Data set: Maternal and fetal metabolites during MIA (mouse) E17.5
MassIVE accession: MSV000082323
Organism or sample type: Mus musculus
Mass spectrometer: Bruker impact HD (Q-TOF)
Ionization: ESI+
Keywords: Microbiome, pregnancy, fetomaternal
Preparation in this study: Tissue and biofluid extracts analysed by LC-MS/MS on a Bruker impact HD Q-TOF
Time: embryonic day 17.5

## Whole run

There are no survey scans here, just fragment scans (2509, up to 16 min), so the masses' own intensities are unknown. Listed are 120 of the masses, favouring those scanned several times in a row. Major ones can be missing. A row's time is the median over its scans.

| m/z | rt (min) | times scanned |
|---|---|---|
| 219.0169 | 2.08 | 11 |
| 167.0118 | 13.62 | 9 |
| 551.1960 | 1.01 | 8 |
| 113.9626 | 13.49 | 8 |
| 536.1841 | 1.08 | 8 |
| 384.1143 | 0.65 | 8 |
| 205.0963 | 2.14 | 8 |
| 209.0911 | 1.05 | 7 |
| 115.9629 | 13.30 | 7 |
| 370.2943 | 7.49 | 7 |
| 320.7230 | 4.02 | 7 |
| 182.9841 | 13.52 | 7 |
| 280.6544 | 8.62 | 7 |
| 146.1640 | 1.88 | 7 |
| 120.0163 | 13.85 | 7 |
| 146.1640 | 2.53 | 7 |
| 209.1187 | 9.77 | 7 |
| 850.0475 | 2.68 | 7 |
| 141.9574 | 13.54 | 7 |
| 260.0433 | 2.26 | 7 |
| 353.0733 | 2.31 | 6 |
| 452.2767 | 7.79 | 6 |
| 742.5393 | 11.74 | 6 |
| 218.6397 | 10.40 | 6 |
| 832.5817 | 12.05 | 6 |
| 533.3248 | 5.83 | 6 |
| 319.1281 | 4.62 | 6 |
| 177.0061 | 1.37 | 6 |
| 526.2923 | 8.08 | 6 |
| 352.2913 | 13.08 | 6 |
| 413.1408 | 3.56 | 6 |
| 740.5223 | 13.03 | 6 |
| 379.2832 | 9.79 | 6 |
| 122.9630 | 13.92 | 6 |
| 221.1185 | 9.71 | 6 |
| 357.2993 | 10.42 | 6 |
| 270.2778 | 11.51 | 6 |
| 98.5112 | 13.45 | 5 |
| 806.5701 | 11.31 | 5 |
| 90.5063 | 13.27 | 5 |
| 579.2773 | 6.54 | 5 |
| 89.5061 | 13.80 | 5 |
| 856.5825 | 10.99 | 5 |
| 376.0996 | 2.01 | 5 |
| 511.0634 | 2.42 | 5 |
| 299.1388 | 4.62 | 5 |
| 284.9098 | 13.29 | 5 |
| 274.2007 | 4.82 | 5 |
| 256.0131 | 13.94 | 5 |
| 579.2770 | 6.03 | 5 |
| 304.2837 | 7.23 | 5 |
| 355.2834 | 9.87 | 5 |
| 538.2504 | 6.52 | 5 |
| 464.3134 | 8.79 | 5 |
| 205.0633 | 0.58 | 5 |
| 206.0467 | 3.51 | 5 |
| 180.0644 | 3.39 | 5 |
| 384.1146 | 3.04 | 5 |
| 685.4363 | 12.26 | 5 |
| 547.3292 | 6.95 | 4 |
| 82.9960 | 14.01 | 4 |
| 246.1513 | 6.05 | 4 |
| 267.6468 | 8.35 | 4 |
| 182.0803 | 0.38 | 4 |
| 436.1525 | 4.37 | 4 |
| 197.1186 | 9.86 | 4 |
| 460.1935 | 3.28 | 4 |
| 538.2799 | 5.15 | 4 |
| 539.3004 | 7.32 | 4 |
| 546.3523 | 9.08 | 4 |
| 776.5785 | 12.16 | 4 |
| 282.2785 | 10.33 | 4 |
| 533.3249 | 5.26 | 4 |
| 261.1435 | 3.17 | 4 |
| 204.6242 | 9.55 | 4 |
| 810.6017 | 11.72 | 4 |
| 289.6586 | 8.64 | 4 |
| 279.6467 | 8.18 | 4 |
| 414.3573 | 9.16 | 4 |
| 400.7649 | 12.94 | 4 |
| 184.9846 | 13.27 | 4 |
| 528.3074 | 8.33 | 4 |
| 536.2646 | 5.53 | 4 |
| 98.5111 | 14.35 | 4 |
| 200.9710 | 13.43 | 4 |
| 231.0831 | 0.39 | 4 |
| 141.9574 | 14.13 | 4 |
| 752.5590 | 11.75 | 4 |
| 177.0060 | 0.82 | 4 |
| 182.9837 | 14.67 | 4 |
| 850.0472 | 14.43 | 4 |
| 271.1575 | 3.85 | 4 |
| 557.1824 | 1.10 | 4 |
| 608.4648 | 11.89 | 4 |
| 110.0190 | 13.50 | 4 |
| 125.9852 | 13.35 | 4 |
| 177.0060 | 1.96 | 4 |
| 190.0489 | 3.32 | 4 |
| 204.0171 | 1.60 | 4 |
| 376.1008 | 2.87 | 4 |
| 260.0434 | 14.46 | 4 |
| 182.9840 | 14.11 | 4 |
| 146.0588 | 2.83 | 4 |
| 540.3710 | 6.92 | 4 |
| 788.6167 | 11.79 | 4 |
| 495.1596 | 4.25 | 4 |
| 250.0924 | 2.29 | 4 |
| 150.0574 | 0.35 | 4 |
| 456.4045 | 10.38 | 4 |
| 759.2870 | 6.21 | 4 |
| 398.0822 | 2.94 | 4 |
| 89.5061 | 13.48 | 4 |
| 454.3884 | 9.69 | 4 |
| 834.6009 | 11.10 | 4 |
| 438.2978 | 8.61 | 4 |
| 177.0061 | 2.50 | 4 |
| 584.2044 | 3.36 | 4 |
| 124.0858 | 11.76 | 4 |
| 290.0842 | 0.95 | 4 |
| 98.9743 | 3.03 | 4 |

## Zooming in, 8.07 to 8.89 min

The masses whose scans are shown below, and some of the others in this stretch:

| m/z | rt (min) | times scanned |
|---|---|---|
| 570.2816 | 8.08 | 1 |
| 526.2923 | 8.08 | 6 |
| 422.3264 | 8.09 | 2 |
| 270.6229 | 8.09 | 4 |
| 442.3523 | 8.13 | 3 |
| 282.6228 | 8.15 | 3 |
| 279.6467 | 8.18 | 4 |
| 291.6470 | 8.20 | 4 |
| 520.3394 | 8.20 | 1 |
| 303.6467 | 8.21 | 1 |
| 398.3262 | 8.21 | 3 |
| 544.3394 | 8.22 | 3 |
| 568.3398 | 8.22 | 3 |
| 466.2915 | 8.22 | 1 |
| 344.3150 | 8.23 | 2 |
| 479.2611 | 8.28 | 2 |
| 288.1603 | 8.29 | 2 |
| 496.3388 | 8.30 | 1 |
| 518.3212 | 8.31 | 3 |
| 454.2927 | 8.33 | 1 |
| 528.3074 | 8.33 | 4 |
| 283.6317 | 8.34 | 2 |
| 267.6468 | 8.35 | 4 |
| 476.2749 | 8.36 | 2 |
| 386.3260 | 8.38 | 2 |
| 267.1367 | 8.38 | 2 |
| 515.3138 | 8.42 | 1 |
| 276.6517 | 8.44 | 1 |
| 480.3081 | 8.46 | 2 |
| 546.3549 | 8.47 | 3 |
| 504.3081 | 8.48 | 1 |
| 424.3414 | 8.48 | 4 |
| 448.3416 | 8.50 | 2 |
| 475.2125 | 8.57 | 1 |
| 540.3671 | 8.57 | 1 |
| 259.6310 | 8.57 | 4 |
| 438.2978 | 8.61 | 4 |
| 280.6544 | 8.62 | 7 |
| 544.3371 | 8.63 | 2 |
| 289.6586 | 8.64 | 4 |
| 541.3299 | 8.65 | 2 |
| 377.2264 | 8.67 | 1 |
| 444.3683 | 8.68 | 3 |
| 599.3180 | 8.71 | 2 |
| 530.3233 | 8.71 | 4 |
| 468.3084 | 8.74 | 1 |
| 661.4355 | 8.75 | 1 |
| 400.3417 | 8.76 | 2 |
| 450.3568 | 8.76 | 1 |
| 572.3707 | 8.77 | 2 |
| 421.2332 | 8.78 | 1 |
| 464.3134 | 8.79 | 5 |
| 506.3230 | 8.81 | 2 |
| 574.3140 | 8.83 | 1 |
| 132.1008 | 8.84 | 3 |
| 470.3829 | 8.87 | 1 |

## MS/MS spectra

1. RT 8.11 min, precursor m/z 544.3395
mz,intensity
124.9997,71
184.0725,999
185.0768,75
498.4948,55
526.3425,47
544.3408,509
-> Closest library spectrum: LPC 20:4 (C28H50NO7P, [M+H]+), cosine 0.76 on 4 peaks; too weak to name it. Formula candidates: C28H51NO7P+ 0.47; C26H52NNaO7P+ 0.16.

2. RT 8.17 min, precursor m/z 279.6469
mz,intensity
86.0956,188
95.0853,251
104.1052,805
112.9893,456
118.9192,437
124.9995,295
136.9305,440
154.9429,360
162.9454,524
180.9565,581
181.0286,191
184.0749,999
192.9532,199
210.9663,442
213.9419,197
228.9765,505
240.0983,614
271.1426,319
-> No annotation.

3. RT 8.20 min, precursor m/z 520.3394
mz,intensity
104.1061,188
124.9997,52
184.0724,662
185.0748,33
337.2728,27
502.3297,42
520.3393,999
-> Fragments are those of a lysophosphatidylcholine. Mass fits LPC 18:2, C26H50NO7P, as [M+H]+.

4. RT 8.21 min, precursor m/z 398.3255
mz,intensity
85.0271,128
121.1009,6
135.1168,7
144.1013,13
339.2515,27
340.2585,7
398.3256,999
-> CAR 16:1, C23H43NO4, [M+H]+; acylcarnitine by its class-specific fragments.

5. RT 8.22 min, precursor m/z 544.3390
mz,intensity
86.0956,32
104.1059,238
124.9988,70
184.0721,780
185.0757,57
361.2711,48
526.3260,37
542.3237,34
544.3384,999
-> lysophosphatidylcholine; LPC 20:4; C28H50NO7P; [M+H]+. The chain is known only by its carbons and double bonds.

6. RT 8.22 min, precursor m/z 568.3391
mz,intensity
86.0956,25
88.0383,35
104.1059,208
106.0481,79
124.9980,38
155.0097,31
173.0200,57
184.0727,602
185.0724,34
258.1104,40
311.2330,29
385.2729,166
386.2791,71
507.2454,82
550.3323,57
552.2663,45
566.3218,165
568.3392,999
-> lysophosphatidylcholine; LPC 22:6; C30H50NO7P; [M+H]+.

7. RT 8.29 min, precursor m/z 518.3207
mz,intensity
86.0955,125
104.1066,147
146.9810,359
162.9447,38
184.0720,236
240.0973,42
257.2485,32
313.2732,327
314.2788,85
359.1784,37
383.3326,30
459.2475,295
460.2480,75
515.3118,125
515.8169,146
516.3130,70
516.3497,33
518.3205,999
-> [M+Na]+ of LPC 16:0, C24H50NO7P.

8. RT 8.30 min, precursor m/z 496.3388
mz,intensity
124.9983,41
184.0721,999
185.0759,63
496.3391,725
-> Comes out with scan 7, and together they fit one molecule, C24H50NO7P, as [M+Na]+ there and [M+H]+ here. The ion is then C24H51NO7P+.

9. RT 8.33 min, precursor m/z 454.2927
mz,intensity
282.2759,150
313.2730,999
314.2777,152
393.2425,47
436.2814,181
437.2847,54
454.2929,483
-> Lipid: LPE 16:0 (C21H44NO7P, [M+H]+).

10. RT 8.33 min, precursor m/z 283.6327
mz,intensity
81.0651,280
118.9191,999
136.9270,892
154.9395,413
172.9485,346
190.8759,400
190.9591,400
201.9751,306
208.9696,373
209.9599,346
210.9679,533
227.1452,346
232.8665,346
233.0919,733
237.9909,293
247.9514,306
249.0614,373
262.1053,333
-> Reads as inorganic or metal-containing ion.

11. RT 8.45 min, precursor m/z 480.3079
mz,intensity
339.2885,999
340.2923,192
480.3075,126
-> Fragments are those of a lysophosphatidylethanolamine. Mass fits LPE 18:1, C23H46NO7P, as [M+H]+. The chain is known only by its carbons and double bonds.

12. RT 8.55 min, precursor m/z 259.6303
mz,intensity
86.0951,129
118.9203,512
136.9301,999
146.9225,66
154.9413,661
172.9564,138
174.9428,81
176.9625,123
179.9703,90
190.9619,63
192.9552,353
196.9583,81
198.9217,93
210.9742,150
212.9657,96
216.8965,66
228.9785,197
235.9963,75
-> Reads as inorganic or metal-containing ion.

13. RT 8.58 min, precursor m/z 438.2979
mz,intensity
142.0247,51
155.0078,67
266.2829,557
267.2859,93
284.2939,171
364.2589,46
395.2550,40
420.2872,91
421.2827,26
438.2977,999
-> Level 3: C21H44NO6P | [M+H]+ | LPE O-16:1 or isomer. Class: ether lysophosphatidylethanolamine.

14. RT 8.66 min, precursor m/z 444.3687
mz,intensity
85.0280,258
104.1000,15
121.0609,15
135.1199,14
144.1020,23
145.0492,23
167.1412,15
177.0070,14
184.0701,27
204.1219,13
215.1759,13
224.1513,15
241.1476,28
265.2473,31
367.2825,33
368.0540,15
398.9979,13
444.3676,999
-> Lipid: CAR 18:0;O (C25H49NO5, [M+H]+). Only the carbons, unsaturation and extra oxygens of the chain are known.

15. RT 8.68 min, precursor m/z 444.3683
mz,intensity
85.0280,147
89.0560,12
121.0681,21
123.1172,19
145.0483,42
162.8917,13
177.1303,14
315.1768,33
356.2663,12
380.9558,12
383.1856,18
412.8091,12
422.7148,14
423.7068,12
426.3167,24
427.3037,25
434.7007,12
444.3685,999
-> Ion formula probably C25H50NO5+. This scan alone may not settle the call.

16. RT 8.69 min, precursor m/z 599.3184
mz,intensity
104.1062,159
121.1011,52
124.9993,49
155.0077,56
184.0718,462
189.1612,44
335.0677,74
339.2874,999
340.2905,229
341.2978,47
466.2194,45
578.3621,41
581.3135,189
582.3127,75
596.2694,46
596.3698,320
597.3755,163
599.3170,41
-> By mass alone: 121.1011 C9H13+, 104.1062 C5H14NO+. Commonly read as 104.1062 (choline), though other structures fit.

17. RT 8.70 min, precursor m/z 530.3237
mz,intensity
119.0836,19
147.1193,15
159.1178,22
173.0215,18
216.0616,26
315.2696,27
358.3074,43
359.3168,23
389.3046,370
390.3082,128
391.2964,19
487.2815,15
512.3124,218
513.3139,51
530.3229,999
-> [M+H]+ of LPE 22:4, C27H48NO7P (rule-based lipid annotation). The chain is known only by its carbons and double bonds.

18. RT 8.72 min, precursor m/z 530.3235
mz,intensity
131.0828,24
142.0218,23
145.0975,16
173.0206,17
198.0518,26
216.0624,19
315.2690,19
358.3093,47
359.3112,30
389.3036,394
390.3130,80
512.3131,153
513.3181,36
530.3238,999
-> lysophosphatidylethanolamine; LPE 22:4; C27H48NO7P; [M+H]+.

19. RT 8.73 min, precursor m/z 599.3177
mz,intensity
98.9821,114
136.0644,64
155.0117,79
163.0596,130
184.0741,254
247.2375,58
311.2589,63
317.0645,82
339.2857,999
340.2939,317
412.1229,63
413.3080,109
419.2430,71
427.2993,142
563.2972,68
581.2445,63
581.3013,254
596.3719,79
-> Ion formula C27H52O12P+; adduct and structure open. This scan alone may not settle the call.

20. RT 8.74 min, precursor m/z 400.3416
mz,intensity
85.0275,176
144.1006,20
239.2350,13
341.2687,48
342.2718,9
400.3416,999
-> [M+H]+ of CAR 16:0, C23H45NO4 (rule-based lipid annotation). The spectrum gives chain length, not branching or attachment site.

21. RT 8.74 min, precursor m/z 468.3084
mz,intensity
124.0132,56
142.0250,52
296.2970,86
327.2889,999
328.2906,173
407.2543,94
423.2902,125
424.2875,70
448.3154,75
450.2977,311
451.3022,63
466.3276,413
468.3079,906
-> LPE 17:0, C22H46NO7P, [M+H]+; lysophosphatidylethanolamine by its class-specific fragments.

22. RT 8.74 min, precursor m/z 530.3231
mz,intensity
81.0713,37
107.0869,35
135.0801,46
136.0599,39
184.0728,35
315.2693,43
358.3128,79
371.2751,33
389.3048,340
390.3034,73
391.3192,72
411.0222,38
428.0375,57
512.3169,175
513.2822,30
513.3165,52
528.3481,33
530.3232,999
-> Ion formula C27H49NO7P+; adduct and structure open. Class: Glycerophospholipids.

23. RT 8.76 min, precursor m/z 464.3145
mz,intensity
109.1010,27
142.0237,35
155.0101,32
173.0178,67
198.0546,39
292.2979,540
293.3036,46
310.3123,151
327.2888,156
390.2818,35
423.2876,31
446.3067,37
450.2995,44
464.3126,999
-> Tentatively the lipid LPE O-18:2 (C23H46NO6P, [M+H]+). This scan alone may not settle the call.

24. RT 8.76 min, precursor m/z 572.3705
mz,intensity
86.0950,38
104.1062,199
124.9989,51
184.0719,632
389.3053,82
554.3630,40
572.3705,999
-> LPC 22:4, C30H54NO7P, [M+H]+; lysophosphatidylcholine by its class-specific fragments.

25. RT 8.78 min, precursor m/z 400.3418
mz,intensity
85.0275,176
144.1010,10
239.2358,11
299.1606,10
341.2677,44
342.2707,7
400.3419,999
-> Fragments are those of a acylcarnitine. Mass fits CAR 16:0, C23H45NO4, as [M+H]+. Branching and the place of the chain on the backbone are not determined.

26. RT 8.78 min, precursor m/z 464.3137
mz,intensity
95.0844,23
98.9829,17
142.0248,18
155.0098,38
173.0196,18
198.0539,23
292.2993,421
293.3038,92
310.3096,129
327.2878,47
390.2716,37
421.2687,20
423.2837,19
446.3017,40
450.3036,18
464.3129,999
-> C23H46NO6P, [M+H]+: LPE O-18:2 or an isomer (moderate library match). Compound class: ether lysophosphatidylethanolamine.

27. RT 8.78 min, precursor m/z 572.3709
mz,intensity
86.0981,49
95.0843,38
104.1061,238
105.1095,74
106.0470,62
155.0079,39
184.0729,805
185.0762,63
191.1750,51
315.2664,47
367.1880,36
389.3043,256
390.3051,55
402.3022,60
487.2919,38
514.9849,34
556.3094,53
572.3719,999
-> Lipid: LPC 22:4 (C30H54NO7P, [M+H]+).

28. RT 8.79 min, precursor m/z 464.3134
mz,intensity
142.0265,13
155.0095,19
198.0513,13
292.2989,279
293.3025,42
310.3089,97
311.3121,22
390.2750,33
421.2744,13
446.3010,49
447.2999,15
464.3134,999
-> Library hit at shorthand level: LPE O-18:2 | C23H46NO6P | [M+H]+. The chain is known only by its carbons and double bonds. Belongs to ether lysophosphatidylethanolamine.

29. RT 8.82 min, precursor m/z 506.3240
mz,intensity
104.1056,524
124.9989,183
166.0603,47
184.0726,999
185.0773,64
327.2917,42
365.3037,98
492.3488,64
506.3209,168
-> Ion formula C25H49NO7P+; adduct and structure open. Class: Glycerophospholipids. This scan alone may not settle the call.

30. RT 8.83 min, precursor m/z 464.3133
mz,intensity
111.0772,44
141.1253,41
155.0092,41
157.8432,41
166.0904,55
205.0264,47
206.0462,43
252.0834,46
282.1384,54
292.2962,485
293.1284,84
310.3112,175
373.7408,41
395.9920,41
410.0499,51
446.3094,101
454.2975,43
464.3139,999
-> Ion formula C23H47NO6P+; adduct and structure open.

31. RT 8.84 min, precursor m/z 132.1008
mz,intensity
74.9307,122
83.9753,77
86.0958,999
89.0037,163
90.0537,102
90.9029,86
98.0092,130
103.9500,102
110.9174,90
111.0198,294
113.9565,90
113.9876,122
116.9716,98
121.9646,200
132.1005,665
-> Losses from the precursor: C3H6 to 90.0537, CH2O2 to 86.0958. By mass alone: 90.0537 C3H8NO2+, 86.0958 C5H12N+. Commonly read as 86.0958 (leucine or isoleucine immonium), though other structures fit.

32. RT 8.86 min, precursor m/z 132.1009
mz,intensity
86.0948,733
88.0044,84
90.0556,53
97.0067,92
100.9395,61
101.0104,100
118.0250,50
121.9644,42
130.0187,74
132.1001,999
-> Ion formula probably C6H14NO2+. This scan alone may not settle the call.

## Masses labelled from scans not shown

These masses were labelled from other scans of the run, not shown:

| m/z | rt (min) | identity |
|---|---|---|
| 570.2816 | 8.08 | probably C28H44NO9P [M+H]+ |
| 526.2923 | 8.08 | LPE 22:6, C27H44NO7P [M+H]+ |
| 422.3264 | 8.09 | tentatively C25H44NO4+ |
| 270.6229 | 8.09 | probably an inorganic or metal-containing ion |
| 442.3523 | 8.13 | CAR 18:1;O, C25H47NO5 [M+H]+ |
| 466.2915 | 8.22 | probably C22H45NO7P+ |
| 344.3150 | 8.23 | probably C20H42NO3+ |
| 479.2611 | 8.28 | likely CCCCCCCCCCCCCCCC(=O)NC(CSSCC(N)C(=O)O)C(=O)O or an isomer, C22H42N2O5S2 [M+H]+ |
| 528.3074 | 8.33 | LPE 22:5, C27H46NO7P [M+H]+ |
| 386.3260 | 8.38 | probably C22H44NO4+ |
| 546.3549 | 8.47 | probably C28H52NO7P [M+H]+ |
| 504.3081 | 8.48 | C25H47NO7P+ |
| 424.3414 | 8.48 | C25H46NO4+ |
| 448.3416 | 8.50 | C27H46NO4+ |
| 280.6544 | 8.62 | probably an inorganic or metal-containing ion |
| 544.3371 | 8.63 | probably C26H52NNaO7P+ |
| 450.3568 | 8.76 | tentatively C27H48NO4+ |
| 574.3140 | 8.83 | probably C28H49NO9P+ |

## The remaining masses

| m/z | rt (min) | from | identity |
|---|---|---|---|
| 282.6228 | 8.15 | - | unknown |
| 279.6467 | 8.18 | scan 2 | unknown |
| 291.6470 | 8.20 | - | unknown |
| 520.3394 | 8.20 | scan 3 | LPC 18:2, C26H50NO7P [M+H]+ |
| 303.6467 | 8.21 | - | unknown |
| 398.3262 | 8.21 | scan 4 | CAR 16:1, C23H43NO4 [M+H]+ |
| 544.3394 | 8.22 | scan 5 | LPC 20:4, C28H50NO7P [M+H]+ |
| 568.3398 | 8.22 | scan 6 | LPC 22:6, C30H50NO7P [M+H]+ |
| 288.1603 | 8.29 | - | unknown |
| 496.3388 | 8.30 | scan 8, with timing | probably [M+H]+ of the molecule that gives 518.3212 (LPC 16:0) |
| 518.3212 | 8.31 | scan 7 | LPC 16:0, C24H50NO7P [M+Na]+ |
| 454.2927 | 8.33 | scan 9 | LPE 16:0, C21H44NO7P [M+H]+ |
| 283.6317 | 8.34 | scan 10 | probably an inorganic or metal-containing ion |
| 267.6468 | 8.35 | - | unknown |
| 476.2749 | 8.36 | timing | probably [M+Na]+ of the molecule that gives 454.2927 (LPE 16:0) |
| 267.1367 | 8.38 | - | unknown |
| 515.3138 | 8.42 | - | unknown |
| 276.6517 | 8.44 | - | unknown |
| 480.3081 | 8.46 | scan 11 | LPE 18:1, C23H46NO7P [M+H]+ |
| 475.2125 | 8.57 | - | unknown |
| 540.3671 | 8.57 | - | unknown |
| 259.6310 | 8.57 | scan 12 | probably an inorganic or metal-containing ion |
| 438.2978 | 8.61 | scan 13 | tentatively LPE O-16:1 or an isomer, C21H44NO6P [M+H]+ |
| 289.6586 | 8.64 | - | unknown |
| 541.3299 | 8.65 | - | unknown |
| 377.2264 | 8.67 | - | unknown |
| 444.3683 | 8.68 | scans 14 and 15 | CAR 18:0;O, C25H49NO5 [M+H]+ |
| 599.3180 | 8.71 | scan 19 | probably C27H52O12P+ |
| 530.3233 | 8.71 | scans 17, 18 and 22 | LPE 22:4, C27H48NO7P [M+H]+ |
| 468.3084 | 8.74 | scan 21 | LPE 17:0, C22H46NO7P [M+H]+ |
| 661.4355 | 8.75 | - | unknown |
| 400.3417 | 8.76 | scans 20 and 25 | CAR 16:0, C23H45NO4 [M+H]+ |
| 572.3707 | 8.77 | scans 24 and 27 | LPC 22:4, C30H54NO7P [M+H]+ |
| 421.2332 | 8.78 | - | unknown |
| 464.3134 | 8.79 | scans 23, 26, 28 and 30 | putatively LPE O-18:2, C23H46NO6P [M+H]+ |
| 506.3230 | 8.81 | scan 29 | probably C25H49NO7P+ |
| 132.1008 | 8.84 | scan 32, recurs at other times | tentatively C6H14NO2+ (perhaps background, or a peak's tail) |
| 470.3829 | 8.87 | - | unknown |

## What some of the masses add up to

- At 8.31 min, 2 masses probably come from one molecule, LPC 16:0 (C24H50NO7P): 518.3212 [M+Na]+ and 496.3388 [M+H]+.
- At 8.33 min, 2 masses probably come from one molecule, LPE 16:0 (C21H44NO7P): 454.2927 [M+H]+ and 476.2749 [M+Na]+.